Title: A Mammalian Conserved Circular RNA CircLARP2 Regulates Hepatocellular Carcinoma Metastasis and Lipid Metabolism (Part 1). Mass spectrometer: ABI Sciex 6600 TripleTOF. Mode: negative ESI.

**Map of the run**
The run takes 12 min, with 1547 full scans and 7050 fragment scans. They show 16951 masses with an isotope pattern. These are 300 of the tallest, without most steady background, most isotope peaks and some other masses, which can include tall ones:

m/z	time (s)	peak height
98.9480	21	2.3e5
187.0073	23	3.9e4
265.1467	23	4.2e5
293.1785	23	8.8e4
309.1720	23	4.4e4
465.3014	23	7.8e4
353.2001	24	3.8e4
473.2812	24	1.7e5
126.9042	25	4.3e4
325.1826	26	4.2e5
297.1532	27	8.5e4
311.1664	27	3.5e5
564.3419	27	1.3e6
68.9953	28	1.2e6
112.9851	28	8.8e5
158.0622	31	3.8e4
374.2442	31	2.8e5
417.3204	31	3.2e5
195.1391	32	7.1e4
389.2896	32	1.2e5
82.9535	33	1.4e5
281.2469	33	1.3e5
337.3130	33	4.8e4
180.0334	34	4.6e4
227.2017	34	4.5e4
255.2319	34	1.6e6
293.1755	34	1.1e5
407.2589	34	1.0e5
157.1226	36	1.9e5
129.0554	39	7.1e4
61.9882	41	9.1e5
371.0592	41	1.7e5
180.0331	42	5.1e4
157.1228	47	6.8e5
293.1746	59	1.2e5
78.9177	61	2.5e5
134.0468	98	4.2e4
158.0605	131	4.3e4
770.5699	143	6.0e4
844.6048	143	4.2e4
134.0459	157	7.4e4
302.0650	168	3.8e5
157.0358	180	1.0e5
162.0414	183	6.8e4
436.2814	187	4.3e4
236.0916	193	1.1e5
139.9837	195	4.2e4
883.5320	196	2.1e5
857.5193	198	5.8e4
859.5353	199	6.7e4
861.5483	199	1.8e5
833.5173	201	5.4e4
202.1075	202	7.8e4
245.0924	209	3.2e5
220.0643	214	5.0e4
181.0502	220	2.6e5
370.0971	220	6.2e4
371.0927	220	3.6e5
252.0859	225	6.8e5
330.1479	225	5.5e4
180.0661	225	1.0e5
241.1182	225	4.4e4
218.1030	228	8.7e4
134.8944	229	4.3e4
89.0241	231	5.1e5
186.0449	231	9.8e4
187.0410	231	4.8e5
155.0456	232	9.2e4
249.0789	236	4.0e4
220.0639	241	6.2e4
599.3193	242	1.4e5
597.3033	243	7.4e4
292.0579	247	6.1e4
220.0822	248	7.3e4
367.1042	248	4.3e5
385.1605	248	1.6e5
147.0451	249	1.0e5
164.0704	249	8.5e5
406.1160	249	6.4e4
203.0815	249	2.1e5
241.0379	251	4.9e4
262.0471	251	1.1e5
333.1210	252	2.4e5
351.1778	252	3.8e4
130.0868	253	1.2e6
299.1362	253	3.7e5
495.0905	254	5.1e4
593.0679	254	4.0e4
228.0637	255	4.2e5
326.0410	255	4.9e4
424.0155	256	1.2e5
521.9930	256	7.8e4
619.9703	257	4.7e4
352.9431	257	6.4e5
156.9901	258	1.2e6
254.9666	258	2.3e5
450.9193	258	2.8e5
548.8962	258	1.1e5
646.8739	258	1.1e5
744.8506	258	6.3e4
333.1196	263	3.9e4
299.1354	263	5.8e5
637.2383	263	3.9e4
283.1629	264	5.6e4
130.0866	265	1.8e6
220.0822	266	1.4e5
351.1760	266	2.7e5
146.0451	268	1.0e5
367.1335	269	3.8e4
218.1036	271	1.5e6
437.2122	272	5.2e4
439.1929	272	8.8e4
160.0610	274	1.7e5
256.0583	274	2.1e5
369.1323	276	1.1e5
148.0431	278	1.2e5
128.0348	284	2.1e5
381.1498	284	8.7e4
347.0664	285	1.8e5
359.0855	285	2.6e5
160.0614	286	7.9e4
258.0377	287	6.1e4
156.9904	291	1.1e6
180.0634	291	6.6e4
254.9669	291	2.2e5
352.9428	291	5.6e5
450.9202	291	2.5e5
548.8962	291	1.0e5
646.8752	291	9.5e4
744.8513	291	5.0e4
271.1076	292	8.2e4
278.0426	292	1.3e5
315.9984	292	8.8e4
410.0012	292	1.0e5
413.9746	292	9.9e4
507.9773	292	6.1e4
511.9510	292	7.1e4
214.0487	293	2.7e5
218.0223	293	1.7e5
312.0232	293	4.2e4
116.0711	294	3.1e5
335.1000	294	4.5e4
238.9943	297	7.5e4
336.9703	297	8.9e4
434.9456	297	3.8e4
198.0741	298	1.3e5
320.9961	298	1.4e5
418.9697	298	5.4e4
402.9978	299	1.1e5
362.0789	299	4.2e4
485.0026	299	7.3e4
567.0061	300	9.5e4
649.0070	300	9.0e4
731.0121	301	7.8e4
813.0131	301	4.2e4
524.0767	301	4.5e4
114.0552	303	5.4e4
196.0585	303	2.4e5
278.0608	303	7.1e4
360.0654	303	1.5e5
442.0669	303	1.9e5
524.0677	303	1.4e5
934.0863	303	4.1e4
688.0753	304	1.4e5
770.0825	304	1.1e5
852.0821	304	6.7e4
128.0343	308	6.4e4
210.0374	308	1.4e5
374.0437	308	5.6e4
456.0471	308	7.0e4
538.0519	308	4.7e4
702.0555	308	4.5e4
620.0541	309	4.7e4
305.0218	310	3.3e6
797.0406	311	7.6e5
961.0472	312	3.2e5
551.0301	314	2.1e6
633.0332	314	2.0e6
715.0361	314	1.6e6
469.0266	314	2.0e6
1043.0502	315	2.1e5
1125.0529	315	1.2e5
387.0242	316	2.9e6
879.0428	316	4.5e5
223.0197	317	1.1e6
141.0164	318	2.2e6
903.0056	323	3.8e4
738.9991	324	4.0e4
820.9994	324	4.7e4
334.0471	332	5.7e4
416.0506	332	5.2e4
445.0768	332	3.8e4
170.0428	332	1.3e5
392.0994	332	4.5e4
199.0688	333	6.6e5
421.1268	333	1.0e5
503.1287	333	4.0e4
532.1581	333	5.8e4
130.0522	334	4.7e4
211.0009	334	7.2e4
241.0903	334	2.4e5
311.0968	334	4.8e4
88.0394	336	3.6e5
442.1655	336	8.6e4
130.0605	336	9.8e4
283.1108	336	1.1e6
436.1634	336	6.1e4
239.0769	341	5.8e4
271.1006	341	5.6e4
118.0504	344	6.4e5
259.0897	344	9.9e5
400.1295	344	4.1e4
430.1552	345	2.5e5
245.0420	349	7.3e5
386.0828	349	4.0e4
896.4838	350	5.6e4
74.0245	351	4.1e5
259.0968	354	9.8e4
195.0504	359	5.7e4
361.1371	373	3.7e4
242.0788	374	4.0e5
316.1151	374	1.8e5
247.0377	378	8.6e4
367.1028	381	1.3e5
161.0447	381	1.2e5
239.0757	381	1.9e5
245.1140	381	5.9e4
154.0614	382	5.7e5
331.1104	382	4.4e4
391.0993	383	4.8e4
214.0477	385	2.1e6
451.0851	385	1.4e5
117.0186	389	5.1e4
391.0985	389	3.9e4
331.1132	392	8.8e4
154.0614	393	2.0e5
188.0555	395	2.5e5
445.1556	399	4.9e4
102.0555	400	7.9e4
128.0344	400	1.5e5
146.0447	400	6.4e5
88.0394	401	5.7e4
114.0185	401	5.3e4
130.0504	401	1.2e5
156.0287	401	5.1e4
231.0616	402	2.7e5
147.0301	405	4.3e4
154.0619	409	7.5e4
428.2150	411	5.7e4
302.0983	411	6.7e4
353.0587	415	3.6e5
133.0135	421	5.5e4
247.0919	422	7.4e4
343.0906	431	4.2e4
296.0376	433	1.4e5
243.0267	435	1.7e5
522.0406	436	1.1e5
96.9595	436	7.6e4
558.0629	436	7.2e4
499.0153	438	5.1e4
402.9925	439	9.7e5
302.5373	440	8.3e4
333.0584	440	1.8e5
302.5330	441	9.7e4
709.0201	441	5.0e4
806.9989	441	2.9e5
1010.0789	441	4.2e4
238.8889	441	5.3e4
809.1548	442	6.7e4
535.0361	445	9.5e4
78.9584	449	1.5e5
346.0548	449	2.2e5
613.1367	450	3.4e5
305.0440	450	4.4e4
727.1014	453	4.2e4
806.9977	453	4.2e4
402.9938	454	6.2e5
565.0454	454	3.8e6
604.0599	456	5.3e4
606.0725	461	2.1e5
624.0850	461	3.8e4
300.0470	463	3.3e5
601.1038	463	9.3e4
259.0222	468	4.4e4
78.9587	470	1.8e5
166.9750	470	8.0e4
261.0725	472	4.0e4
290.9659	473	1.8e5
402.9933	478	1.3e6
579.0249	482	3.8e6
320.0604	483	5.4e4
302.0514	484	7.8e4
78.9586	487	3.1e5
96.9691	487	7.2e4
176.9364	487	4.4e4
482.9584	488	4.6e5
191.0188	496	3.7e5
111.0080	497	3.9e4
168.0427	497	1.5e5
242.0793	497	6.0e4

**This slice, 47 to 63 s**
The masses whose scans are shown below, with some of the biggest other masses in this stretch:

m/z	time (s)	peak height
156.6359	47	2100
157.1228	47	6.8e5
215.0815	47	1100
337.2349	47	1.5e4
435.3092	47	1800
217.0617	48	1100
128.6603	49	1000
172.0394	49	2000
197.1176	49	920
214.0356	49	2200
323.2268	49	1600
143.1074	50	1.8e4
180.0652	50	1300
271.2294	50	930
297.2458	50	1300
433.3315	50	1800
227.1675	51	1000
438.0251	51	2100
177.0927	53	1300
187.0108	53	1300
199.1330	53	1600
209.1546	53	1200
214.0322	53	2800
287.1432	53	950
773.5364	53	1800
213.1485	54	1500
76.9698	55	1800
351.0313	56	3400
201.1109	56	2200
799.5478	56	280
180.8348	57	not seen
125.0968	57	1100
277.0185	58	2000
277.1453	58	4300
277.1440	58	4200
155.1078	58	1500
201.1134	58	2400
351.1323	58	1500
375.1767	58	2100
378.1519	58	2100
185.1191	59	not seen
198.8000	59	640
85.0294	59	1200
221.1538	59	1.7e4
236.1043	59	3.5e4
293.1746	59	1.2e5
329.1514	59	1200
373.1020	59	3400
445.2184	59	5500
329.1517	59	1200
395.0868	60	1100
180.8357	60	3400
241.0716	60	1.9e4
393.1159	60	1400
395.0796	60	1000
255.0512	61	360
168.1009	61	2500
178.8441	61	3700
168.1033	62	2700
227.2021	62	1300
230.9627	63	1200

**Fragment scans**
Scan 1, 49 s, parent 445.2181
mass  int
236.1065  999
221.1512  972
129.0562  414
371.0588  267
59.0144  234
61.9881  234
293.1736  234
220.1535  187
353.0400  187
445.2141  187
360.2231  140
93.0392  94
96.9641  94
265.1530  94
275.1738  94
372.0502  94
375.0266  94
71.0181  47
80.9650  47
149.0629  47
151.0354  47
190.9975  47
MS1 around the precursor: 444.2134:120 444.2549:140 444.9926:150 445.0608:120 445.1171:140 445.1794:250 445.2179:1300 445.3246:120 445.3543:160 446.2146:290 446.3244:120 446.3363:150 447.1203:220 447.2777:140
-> By mass alone: 59.0144 C2H3O2-. Formula candidates: C20H33N2O9-, score 0.19. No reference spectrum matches.

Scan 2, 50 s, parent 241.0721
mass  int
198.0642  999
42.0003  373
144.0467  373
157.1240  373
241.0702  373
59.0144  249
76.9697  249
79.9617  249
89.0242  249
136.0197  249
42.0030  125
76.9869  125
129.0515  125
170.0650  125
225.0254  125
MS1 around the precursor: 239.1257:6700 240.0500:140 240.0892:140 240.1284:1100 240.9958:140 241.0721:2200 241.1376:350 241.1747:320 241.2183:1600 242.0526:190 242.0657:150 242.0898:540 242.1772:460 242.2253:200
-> Ion formula C12H9N4O2-; adduct and structure open. This scan alone may not settle the call. Some main peaks are unassigned, so the spectrum may be mixed. The spectrum may be mixed.

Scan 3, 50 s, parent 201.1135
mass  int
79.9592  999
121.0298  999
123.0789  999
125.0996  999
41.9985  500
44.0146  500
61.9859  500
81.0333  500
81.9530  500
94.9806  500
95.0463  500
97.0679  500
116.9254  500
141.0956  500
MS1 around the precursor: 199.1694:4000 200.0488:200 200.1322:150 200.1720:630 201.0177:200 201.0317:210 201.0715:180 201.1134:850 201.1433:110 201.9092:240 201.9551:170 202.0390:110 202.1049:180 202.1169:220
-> Tentative composition C10H17O4-. Some main peaks are unassigned, so the spectrum may be mixed. The spectrum may be mixed.

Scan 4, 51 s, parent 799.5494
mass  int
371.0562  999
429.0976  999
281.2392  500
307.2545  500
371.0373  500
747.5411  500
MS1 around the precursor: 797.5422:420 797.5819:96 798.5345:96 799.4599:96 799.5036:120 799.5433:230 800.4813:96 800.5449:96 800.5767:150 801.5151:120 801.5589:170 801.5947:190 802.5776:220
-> Tentative composition C44H80O10P-. This scan alone may not settle the call.

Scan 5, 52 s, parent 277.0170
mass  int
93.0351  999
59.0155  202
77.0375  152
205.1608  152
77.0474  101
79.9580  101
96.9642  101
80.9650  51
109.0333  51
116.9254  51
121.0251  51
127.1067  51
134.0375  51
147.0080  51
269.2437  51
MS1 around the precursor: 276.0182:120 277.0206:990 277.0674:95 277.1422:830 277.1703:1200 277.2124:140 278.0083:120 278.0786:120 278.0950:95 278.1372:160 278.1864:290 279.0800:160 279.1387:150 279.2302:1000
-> Likely formula C13H10O5S ([M-H]-, ion C13H9O5S-). This scan alone may not settle the call.
Structure candidates for C13H10O5S [M-H]-, most likely first: 0.33 2-phenoxycarbonylbenzenesulfonic acid, O=C(Oc1ccccc1)c1ccccc1S(=O)(=O)O; 0.06 4-phenoxycarbonylbenzenesulfonic acid, O=C(Oc1ccccc1)c1ccc(S(=O)(=O)O)cc1; 0.61 not listed
Peak assignments: 80.9650 = HO3S- loss of C13H8O2; 93.0351 = C6H5O- loss of C7H4O4S

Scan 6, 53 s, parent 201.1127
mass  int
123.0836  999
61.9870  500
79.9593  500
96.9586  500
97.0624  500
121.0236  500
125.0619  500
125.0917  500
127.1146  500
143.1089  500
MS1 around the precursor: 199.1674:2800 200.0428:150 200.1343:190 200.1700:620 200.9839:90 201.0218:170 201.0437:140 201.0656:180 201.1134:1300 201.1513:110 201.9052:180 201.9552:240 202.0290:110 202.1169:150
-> Tentative composition C10H17O4-. Some main peaks are unassigned, so the spectrum may be mixed.

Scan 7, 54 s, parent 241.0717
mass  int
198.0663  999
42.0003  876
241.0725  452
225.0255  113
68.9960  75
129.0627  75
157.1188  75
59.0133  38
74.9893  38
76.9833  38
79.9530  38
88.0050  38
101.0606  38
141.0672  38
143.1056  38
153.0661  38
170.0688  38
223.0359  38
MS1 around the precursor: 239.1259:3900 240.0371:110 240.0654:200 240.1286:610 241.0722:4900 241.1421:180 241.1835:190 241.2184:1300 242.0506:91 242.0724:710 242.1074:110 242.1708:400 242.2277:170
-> Ion formula C12H9N4O2-; adduct and structure open. Likely class: Pteridines and derivatives. This scan alone may not settle the call.
Peak assignments: 198.0663 = C11H8N3O- loss of HNCO; 241.0725 = precursor

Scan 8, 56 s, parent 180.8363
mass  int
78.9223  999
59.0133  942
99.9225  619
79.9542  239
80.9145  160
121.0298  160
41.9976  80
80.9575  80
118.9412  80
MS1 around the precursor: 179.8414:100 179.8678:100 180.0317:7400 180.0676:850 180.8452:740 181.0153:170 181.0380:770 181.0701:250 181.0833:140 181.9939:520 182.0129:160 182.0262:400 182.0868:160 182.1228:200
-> Likely inorganic or metal-containing ion.

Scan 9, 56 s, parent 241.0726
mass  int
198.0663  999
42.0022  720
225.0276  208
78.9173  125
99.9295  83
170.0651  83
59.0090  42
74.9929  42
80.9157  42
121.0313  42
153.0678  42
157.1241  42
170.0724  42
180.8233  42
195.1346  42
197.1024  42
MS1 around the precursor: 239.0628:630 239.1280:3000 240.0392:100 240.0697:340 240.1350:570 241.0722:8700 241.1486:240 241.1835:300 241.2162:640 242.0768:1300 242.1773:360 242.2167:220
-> Ion formula C12H9N4O2-; adduct and structure open. This scan alone may not settle the call.

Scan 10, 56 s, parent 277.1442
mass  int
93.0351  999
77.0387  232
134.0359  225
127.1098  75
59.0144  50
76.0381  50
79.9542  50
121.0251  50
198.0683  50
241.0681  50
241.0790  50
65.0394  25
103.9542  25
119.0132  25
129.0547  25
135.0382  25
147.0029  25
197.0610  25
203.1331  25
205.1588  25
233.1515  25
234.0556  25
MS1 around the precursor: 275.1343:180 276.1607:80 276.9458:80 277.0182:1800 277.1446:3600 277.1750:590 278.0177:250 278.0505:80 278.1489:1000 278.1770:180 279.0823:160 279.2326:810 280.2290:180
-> Tentatively MEHP, CCCCC(CC)COC(=O)c1ccccc1C(=O)O (C16H22O4, [M-H]-).
Structure candidates for C16H22O4 [M-H]-, most likely first: 0.51 MEHP, CCCCC(CC)COC(=O)c1ccccc1C(=O)O; 0.22 Octyl hydrogen phthalate, CCCCCCCCOC(=O)c1ccccc1C(=O)O; 0.27 not listed
Peak assignments: 59.0144 = C2H3O2-; 77.0387 = C6H5-; 93.0351 = C6H5O- loss of C10H16O3

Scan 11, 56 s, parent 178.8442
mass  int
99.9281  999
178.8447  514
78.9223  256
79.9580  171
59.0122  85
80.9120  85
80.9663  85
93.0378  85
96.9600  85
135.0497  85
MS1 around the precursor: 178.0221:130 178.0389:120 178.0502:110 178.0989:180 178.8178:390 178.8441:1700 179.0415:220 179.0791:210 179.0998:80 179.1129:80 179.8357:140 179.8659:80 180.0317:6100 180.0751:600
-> Likely inorganic or metal-containing ion.

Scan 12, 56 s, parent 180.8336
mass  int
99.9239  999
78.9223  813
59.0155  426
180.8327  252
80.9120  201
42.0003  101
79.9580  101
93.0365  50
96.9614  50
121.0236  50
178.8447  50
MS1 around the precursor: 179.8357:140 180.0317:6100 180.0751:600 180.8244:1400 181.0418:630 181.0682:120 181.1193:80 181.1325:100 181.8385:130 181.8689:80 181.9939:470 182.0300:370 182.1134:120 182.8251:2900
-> Likely inorganic or metal-containing ion.

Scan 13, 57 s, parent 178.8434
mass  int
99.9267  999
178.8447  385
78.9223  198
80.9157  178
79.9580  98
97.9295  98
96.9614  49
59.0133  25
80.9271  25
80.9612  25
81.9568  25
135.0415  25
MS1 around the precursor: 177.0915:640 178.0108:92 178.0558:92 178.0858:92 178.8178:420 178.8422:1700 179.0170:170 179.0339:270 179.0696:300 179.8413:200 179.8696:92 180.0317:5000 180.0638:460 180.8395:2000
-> Likely inorganic or metal-containing ion.

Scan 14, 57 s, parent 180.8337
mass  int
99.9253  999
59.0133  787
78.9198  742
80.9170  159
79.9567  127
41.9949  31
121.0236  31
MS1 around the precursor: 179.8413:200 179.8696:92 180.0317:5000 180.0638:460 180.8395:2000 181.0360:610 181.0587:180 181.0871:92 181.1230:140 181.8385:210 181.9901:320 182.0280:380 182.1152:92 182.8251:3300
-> Likely inorganic or metal-containing ion.

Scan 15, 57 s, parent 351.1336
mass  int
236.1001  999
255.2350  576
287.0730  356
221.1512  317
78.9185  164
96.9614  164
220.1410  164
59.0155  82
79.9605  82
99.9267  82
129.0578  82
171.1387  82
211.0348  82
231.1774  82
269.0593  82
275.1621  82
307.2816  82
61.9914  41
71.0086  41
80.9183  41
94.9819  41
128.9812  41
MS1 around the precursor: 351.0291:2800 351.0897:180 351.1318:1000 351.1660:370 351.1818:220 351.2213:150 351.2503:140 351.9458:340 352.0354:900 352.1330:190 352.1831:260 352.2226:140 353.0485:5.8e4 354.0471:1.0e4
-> Tentative composition C17H25ClNaO4-. Another ion of the same compound would help confirm this. The spectrum may be mixed.

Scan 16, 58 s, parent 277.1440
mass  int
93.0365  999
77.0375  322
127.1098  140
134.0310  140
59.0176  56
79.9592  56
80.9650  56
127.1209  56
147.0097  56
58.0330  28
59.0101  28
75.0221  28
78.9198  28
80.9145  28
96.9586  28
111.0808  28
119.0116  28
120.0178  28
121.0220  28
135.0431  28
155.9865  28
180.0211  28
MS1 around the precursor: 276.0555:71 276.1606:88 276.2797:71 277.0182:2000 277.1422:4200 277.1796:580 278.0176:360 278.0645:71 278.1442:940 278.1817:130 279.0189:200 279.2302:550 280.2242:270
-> Ion formula C16H21O4-; adduct and structure open. Some main peaks are unassigned, so the spectrum may be mixed.

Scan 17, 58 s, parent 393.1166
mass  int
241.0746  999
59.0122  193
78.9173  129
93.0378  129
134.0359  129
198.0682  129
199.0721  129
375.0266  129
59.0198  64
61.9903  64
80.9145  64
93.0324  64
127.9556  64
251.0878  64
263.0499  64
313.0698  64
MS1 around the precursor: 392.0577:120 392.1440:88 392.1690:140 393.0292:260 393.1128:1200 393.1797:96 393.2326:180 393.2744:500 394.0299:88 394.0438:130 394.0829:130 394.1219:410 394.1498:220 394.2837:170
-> No formula scored well. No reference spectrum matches.

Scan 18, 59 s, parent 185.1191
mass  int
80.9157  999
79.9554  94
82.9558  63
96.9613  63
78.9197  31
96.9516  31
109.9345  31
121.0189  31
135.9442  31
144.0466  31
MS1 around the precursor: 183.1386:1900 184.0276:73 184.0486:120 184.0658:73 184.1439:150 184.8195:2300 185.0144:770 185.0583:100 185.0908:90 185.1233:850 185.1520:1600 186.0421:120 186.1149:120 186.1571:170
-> Tentative composition C10H17O3-. This scan alone may not settle the call. Some main peaks are unassigned, so the spectrum may be mixed.

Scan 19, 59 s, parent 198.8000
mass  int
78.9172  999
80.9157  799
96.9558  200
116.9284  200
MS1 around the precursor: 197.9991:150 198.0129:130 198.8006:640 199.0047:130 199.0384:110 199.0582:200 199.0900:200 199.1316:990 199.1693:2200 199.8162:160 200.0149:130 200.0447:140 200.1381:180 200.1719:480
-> Likely inorganic or metal-containing ion. The spectrum may be mixed.

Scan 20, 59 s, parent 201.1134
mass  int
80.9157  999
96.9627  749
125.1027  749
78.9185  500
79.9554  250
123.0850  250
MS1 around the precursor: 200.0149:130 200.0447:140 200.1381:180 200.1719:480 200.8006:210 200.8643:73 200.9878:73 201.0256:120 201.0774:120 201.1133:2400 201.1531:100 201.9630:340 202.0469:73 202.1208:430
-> Ion formula C10H17O4-; adduct and structure open. This scan alone may not settle the call. Some main peaks are unassigned, so the spectrum may be mixed.

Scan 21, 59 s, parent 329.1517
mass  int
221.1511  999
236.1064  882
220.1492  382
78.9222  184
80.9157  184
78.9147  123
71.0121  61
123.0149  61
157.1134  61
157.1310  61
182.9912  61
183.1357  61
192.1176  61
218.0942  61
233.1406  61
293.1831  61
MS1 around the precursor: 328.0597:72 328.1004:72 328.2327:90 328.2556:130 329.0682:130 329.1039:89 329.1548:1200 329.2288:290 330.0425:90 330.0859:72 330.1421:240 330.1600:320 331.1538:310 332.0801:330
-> Ion formula C17H26ClO4-; adduct and structure open. Another ion of the same compound would help confirm this. Some main peaks are unassigned, so the spectrum may be mixed.

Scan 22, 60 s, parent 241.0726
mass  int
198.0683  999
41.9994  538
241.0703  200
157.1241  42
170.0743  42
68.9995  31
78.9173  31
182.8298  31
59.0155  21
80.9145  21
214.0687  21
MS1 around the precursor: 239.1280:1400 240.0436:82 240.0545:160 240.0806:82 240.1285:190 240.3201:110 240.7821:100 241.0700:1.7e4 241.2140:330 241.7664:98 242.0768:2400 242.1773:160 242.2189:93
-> Ion formula C12H9N4O2-; adduct and structure open. Likely class: Pteridines and derivatives.
Peak assignments: 41.9994 = CNO- loss of C11H9N3O; 198.0683 = C11H8N3O- loss of HNCO; 241.0703 = precursor

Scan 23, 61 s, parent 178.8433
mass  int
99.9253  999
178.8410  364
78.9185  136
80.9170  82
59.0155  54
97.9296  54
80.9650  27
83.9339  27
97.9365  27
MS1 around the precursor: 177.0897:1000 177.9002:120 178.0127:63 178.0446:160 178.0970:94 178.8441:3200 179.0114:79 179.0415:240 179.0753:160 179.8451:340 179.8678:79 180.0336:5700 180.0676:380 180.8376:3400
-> Likely inorganic or metal-containing ion.

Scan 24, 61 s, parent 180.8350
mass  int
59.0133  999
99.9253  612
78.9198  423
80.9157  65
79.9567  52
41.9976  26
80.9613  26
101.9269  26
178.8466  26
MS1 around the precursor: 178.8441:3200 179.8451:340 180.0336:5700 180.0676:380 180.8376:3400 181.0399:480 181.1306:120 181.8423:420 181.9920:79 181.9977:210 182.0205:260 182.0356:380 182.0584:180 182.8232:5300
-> Likely inorganic or metal-containing ion.

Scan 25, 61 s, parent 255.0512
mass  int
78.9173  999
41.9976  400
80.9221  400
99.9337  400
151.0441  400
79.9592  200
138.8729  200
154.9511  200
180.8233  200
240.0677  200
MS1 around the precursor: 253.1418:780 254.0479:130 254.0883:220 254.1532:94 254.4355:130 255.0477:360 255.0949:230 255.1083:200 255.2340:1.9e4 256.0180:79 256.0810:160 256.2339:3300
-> Likely inorganic or metal-containing ion.

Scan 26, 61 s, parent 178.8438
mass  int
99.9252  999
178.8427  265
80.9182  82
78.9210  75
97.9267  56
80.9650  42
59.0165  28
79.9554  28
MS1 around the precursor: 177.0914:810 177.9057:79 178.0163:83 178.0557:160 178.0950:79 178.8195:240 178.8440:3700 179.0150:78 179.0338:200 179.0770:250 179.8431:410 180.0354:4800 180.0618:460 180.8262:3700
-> Likely inorganic or metal-containing ion.

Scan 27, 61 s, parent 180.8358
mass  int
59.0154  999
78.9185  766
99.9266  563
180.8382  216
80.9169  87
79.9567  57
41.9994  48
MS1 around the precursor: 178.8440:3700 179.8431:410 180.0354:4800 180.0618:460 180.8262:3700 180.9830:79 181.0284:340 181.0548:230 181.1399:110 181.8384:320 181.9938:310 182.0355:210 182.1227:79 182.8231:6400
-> Likely inorganic or metal-containing ion.

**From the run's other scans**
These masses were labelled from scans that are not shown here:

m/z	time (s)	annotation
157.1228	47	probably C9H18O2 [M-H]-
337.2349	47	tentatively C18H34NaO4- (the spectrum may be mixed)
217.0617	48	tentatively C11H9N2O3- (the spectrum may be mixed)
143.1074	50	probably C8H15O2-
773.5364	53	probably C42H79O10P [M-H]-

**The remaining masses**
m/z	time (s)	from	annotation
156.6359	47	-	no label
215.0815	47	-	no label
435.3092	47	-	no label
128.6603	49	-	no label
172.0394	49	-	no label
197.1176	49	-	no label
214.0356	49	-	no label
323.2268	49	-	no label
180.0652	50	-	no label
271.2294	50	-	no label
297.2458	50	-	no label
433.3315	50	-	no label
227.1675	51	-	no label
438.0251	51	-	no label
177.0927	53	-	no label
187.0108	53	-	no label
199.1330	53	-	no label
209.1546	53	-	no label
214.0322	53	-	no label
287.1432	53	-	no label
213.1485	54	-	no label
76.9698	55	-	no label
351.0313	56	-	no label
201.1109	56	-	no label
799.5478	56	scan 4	tentatively C44H80O10P-
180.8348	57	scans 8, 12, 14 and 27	probably an inorganic or metal-containing ion (not in the survey scan, so doubtful)
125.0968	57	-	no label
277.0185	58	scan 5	probably C13H10O5S [M-H]-
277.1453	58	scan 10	tentatively MEHP, C16H22O4 [M-H]-, usually a lab contaminant
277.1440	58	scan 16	probably C16H21O4- (the spectrum may be mixed)
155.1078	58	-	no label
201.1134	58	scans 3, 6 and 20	tentatively C10H17O4- (the spectrum may be mixed)
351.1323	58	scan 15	tentatively C17H25ClNaO4- (the spectrum may be mixed)
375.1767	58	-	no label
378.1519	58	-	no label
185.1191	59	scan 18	tentatively C10H17O3- (the spectrum may be mixed) (not in the survey scan, so doubtful)
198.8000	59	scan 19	probably an inorganic or metal-containing ion
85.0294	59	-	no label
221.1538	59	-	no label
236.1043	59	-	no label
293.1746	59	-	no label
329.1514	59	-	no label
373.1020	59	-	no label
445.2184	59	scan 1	no label
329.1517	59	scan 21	probably C17H26ClO4- (the spectrum may be mixed)
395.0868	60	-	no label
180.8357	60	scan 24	probably an inorganic or metal-containing ion
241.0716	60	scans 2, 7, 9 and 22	probably C12H9N4O2- (the spectrum may be mixed)
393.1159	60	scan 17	no label
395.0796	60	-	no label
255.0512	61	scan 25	probably an inorganic or metal-containing ion
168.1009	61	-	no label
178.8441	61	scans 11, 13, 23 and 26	probably an inorganic or metal-containing ion
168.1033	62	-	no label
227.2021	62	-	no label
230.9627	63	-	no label